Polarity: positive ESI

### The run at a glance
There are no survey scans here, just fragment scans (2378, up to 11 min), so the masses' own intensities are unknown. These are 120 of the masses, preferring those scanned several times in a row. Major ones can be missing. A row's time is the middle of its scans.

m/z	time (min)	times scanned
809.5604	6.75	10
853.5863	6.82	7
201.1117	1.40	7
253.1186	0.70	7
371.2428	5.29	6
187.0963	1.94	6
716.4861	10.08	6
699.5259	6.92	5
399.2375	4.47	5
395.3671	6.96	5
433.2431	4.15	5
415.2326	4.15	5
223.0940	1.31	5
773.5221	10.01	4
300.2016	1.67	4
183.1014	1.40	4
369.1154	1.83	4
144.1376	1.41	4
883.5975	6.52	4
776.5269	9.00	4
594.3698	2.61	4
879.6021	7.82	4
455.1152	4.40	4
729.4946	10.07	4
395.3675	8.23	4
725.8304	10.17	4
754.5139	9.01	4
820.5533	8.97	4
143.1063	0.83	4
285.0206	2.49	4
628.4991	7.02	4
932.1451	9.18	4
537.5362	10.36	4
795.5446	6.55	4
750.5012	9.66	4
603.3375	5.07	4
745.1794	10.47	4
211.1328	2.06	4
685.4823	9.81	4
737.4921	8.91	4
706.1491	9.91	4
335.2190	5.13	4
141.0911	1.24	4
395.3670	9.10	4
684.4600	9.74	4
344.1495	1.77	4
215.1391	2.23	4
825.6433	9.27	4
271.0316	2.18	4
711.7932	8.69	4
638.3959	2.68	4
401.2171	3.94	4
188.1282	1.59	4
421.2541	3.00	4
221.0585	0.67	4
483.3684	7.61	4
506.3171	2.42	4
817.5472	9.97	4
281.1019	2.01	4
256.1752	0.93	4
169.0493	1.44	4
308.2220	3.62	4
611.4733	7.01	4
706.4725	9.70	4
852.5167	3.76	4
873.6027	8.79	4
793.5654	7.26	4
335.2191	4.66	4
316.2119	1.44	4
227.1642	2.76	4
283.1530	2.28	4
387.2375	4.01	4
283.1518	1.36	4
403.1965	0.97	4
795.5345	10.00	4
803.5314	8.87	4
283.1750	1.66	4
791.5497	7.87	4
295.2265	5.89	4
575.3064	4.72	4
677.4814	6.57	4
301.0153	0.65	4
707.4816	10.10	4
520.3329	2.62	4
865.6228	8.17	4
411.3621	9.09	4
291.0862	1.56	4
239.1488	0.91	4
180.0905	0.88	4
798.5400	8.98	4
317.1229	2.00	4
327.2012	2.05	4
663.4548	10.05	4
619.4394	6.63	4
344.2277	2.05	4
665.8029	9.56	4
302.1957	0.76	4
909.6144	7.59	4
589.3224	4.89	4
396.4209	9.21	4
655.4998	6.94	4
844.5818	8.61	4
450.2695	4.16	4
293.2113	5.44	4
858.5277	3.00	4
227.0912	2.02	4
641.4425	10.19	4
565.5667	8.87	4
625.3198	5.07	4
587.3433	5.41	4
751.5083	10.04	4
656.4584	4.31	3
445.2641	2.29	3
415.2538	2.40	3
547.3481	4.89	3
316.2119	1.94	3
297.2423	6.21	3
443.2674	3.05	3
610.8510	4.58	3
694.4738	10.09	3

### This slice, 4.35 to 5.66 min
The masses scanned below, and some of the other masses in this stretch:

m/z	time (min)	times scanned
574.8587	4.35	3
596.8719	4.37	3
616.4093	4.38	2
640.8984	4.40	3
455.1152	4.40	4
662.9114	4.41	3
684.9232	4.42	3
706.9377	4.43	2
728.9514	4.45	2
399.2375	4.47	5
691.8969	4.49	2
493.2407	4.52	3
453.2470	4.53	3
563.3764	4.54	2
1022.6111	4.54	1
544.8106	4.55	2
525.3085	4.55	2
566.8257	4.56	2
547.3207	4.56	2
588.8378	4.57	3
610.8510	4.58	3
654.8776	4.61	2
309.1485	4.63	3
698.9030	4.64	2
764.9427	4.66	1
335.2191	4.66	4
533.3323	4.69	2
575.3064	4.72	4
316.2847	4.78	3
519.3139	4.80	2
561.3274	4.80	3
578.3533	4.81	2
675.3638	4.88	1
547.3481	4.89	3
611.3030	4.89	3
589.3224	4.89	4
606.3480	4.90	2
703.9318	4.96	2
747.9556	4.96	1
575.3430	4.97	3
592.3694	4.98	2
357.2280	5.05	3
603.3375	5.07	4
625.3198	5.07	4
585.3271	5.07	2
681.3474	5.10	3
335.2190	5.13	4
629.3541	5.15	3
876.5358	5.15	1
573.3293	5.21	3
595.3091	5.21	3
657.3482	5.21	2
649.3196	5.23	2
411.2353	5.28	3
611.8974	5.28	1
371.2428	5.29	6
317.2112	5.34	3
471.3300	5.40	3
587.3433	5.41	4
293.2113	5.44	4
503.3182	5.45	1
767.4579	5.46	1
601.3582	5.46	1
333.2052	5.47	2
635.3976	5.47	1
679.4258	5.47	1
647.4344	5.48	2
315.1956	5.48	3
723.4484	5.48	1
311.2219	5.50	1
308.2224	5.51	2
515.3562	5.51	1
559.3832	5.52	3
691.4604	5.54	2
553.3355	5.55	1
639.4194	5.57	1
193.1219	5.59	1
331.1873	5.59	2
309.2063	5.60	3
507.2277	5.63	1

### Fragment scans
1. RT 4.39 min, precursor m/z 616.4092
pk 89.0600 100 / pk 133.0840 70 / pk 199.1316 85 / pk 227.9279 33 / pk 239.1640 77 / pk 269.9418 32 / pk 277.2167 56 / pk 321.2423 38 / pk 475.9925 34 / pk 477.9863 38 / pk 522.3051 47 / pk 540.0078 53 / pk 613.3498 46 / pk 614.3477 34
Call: By mass alone: 89.0600 C4H9O2+. Commonly read as 89.0600 (polyethylene glycol unit), though other structures fit.

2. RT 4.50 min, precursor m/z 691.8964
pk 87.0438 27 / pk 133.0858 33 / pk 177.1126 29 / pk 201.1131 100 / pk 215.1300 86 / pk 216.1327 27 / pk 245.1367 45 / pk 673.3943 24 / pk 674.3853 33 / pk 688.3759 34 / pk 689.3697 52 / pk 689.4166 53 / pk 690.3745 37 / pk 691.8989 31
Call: By mass alone: 87.0438 C4H7O2+.

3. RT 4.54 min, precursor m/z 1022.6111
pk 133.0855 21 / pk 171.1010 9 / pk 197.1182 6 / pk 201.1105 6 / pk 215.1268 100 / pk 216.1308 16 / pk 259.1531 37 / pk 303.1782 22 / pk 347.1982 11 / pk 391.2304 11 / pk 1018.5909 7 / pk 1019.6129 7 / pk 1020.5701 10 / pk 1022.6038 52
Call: By mass alone: 171.1010 C9H15O3+.

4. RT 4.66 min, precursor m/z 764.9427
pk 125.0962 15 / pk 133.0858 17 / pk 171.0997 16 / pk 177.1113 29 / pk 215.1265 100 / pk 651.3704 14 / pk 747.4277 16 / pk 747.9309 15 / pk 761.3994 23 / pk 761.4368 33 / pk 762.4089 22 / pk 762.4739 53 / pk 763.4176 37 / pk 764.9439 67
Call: By mass alone: 125.0962 C8H13O+.

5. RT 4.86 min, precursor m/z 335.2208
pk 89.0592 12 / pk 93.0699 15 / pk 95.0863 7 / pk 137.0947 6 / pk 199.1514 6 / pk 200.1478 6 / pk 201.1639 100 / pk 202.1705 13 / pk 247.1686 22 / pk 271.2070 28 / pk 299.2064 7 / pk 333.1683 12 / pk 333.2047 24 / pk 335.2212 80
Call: Ion formula C20H31O4+; adduct and structure open.
Annotated peaks:
335.2212 precursor
247.1686 C16H23O2+ (loss of C4H8O2)
202.1705 C15H22+•
201.1639 C15H21+
95.0863 C7H11+
93.0699 C7H9+

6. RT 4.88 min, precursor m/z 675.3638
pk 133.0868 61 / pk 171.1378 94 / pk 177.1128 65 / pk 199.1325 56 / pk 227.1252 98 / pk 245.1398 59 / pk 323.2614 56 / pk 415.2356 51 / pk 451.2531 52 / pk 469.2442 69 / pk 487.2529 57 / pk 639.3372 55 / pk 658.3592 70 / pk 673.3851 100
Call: By mass alone: 171.1378 C10H19O2+.

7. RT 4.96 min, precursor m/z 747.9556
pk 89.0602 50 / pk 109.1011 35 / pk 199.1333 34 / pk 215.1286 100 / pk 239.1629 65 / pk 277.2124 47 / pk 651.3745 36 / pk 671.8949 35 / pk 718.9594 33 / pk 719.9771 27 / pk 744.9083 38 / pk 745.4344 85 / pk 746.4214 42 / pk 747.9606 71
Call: By mass alone: 109.1011 C8H13+.

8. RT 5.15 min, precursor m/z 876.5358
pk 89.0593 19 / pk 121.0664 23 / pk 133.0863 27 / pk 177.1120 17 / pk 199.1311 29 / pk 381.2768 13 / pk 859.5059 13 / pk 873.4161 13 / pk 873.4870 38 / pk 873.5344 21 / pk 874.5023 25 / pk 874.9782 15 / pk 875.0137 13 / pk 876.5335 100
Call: Neutral losses: NH3 to 859.5059. By mass alone: 89.0593 C4H9O2+. Commonly read as 89.0593 (polyethylene glycol unit), though other structures fit.

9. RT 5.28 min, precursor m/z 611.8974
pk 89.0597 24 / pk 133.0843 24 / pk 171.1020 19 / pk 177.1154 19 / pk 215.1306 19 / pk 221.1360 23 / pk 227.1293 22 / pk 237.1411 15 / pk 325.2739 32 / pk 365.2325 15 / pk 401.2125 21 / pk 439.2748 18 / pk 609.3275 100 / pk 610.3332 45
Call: By mass alone: 89.0597 C4H9O2+. Commonly read as 89.0597 (polyethylene glycol unit), though other structures fit.

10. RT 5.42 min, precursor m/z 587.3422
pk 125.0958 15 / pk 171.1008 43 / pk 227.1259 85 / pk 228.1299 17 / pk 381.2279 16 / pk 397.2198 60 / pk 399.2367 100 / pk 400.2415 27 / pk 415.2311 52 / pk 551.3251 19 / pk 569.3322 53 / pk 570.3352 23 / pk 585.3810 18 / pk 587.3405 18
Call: Tentative composition C30H51O11+.
Annotated peaks:
587.3405 precursor
569.3322 C30H49O10+ (loss of H2O)
415.2311 C21H35O8+
399.2367 C21H35O7+
397.2198 C21H33O7+
381.2279 C21H33O6+
171.1008 C9H15O3+
125.0958 C8H13O+

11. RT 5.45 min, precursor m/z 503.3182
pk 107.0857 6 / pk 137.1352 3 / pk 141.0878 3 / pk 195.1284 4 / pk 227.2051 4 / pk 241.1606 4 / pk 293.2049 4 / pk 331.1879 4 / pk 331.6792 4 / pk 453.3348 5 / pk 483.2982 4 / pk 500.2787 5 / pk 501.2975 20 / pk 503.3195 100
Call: By mass alone: 107.0857 C8H11+.

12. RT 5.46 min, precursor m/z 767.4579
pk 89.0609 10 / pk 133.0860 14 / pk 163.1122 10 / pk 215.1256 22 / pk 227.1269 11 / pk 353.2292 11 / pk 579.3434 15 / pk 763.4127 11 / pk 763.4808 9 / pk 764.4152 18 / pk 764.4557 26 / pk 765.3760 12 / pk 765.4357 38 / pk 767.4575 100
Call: Unassigned.

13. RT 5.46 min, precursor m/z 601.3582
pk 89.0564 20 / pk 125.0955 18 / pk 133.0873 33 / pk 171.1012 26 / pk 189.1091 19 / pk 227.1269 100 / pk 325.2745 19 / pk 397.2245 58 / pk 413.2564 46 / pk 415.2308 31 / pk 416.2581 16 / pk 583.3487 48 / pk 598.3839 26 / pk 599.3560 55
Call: Tentative composition C31H53O11+.

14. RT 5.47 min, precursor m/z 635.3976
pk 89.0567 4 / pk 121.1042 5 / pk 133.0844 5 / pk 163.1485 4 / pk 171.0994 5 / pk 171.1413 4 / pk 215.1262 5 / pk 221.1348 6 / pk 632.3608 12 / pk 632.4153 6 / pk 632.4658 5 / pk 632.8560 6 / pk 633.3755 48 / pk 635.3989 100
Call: Not annotated.

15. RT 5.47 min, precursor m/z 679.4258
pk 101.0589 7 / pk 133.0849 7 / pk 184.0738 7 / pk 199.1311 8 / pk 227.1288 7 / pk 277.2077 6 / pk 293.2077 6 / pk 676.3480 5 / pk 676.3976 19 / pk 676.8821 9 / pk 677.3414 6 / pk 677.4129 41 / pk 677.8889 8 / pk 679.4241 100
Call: No annotation.

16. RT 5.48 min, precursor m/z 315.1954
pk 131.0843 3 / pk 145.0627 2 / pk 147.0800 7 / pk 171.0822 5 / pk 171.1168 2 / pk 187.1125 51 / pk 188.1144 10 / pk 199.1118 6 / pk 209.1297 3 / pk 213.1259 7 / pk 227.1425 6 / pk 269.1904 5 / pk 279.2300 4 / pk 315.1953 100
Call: Ion formula C20H27O3+; adduct and structure open. This scan alone may not settle the call.

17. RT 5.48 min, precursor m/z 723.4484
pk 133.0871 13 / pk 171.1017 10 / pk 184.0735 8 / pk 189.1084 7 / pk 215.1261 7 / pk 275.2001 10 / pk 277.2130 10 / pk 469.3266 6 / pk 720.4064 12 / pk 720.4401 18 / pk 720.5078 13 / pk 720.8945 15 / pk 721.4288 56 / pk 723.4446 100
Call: By mass alone: 171.1017 C9H15O3+.

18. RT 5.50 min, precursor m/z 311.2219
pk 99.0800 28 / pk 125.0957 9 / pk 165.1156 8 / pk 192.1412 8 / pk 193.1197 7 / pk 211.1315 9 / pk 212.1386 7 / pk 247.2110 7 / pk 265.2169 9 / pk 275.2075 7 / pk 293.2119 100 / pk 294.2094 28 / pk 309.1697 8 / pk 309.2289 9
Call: Likely formula C18H30O4 ([M+H]+, ion C18H31O4+).

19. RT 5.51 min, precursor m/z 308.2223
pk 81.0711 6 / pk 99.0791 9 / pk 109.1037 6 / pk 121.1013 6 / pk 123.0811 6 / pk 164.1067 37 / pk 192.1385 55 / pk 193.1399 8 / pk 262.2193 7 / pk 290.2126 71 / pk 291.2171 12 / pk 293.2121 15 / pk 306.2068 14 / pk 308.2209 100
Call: Ion formula C18H30NO3+; adduct and structure open. This scan alone may not settle the call.

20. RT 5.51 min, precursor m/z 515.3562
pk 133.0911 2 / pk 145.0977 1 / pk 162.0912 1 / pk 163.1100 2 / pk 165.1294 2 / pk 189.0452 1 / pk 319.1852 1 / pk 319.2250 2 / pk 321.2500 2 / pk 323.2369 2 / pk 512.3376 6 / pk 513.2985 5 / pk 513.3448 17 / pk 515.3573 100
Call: Tentative composition C28H51O8+. This scan alone may not settle the call.

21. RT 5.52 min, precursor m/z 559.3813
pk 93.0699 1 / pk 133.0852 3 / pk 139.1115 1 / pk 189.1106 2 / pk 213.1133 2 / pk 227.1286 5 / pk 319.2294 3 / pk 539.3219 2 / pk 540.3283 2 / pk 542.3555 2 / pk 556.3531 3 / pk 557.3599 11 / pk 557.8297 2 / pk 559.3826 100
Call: Neutral losses: NH3 to 542.3555. By mass alone: 139.1115 C9H15O+, 93.0699 C7H9+.

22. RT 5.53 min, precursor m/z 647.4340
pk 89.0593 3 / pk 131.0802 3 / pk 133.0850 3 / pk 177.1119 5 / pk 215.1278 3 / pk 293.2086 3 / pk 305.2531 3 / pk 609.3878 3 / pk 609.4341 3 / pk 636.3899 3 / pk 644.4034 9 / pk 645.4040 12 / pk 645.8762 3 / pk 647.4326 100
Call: By mass alone: 89.0593 C4H9O2+. Commonly read as 89.0593 (polyethylene glycol unit), though other structures fit.

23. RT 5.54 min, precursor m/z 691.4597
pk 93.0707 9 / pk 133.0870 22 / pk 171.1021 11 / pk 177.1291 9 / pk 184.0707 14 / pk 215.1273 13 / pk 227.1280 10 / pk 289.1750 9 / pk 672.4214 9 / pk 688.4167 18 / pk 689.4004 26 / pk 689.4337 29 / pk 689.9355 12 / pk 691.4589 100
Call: Unassigned.

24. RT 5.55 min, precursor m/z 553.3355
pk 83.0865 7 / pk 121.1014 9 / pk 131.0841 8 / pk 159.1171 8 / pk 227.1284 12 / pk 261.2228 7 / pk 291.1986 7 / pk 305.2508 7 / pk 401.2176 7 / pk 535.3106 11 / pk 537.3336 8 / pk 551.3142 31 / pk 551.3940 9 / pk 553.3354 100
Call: By mass alone: 159.1171 C12H15+, 121.1014 C9H13+.

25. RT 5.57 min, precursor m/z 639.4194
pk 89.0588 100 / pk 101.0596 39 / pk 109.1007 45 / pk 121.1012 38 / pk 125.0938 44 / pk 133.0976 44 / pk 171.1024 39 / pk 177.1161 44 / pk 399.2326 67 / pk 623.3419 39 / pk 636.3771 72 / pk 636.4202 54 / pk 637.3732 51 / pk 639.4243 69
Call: By mass alone: 121.1012 C9H13+, 109.1007 C8H13+, 101.0596 C5H9O2+.

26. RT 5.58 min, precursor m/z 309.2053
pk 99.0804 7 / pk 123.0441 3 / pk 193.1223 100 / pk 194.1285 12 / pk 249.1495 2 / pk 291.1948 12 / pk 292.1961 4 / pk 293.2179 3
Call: Tentatively the lipid FA 18:4;O2 (C18H28O4, [M+H]+). This scan alone may not settle the call.
Annotated peaks:
291.1948 C18H27O3+ (loss of H2O)
193.1223 C12H17O2+
99.0804 C6H11O+

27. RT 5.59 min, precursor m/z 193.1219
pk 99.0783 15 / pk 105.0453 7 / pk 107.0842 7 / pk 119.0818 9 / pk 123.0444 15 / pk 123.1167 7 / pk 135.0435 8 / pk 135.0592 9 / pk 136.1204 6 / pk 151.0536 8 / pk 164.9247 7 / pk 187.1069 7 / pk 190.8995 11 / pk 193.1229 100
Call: Ion formula C12H17O2+; adduct and structure open.

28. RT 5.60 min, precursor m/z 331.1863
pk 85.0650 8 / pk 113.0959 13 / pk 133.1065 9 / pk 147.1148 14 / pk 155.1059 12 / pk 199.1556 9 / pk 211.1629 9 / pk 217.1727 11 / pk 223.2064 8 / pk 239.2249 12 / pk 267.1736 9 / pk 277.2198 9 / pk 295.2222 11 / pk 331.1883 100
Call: Appears at about the same time as scan 26, and together they fit one molecule, C18H28O4, as [M+H]+ there and [M+Na]+ here. That would make the ion C18H28NaO4+.

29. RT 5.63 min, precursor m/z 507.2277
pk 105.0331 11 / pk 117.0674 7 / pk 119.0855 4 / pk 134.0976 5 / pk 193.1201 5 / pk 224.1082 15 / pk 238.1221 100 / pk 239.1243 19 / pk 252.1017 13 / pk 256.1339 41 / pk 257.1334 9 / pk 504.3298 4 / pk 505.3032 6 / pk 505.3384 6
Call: Likely Asperphenamate, O=C(NC(COC(=O)C(Cc1ccccc1)NC(=O)c1ccccc1)Cc1ccccc1)c1ccccc1 (C32H30N2O4, [M+H]+). This scan alone may not settle the call.
Chance of each structure for C32H30N2O4 [M+H]+:
Asperphenamate, O=C(NC(COC(=O)C(Cc1ccccc1)NC(=O)c1ccccc1)Cc1ccccc1)c1ccccc1 74%
not listed 26%
Annotated peaks:
252.1017 C16H14NO2+
238.1221 C16H16NO+ (*CC(Cc1ccccc1)NC(=O)c1ccccc1)
105.0331 C7H5O+ benzoyl

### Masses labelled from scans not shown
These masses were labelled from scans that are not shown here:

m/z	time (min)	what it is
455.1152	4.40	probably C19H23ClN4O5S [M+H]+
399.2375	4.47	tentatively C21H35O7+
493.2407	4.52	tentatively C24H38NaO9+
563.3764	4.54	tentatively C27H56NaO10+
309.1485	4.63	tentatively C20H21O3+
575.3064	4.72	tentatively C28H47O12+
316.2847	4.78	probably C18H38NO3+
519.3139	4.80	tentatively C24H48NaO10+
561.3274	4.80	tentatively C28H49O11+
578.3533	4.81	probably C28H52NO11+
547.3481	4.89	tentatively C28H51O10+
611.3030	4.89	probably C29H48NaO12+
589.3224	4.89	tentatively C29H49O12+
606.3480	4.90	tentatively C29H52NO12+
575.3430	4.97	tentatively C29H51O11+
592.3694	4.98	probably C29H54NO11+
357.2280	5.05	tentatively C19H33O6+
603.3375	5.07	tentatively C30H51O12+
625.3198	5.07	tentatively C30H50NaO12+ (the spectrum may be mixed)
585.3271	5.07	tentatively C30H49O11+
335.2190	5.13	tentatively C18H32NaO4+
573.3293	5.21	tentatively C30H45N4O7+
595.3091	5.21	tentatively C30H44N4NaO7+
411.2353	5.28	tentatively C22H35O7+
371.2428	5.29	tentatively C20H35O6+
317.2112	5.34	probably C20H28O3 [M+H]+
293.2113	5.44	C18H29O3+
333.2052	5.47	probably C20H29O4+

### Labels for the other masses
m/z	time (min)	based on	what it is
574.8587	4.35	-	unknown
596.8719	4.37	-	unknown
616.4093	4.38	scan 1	unknown
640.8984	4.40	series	probably a PEG-type polymer or detergent, in a series with steps of C2H4O
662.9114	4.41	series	probably a PEG-type polymer or detergent, in a series with steps of C2H4O
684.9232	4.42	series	probably a PEG-type polymer or detergent, in a series with steps of C2H4O
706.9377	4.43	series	probably a PEG-type polymer or detergent, in a series with steps of C2H4O
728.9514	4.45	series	probably a PEG-type polymer or detergent, in a series with steps of C2H4O
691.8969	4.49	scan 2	unknown
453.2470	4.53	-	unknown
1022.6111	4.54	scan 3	unknown
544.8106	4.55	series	probably a PEG-type polymer or detergent, in a series with steps of C2H4O
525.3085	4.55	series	probably a PEG-type polymer or detergent, in a series with steps of C2H4O
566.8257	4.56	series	probably a PEG-type polymer or detergent, in a series with steps of C2H4O
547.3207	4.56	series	probably a PEG-type polymer or detergent, in a series with steps of C2H4O
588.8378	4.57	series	probably a PEG-type polymer or detergent, in a series with steps of C2H4O
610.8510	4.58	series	probably a PEG-type polymer or detergent, in a series with steps of C2H4O
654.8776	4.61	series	probably a PEG-type polymer or detergent, in a series with steps of C2H4O
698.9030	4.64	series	probably a PEG-type polymer or detergent, in a series with steps of C2H4O
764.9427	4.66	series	probably a PEG-type polymer or detergent, in a series with steps of C2H4O
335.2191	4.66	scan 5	C20H31O4+
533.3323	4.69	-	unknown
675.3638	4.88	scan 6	unknown
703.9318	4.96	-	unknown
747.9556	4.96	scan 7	unknown
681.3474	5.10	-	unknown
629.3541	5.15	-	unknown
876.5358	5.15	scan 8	unknown
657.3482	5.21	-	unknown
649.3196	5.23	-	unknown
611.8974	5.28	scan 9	unknown
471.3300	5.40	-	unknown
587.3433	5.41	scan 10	tentatively C30H51O11+
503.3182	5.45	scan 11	unknown
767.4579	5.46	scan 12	unknown
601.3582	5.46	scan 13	tentatively C31H53O11+
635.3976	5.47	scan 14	unknown
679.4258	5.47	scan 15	unknown
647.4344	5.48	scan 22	unknown
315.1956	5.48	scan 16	probably C20H27O3+
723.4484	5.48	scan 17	unknown
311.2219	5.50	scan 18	probably C18H30O4 [M+H]+
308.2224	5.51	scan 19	probably C18H30NO3+
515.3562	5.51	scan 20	tentatively C28H51O8+
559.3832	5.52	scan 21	unknown
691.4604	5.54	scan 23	unknown
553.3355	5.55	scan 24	unknown
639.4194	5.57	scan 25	unknown
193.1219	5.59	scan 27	probably C12H17O2+
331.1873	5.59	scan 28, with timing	probably [M+Na]+ of the molecule that gives 309.2063 (tentatively FA 18:4;O2)
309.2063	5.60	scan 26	tentatively FA 18:4;O2, C18H28O4 [M+H]+
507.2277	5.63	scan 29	likely Asperphenamate, C32H30N2O4 [M+H]+

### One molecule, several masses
- At 5.60 min, 2 masses probably come from one molecule, tentatively FA 18:4;O2 (C18H28O4): 309.2063 [M+H]+ and 331.1873 [M+Na]+.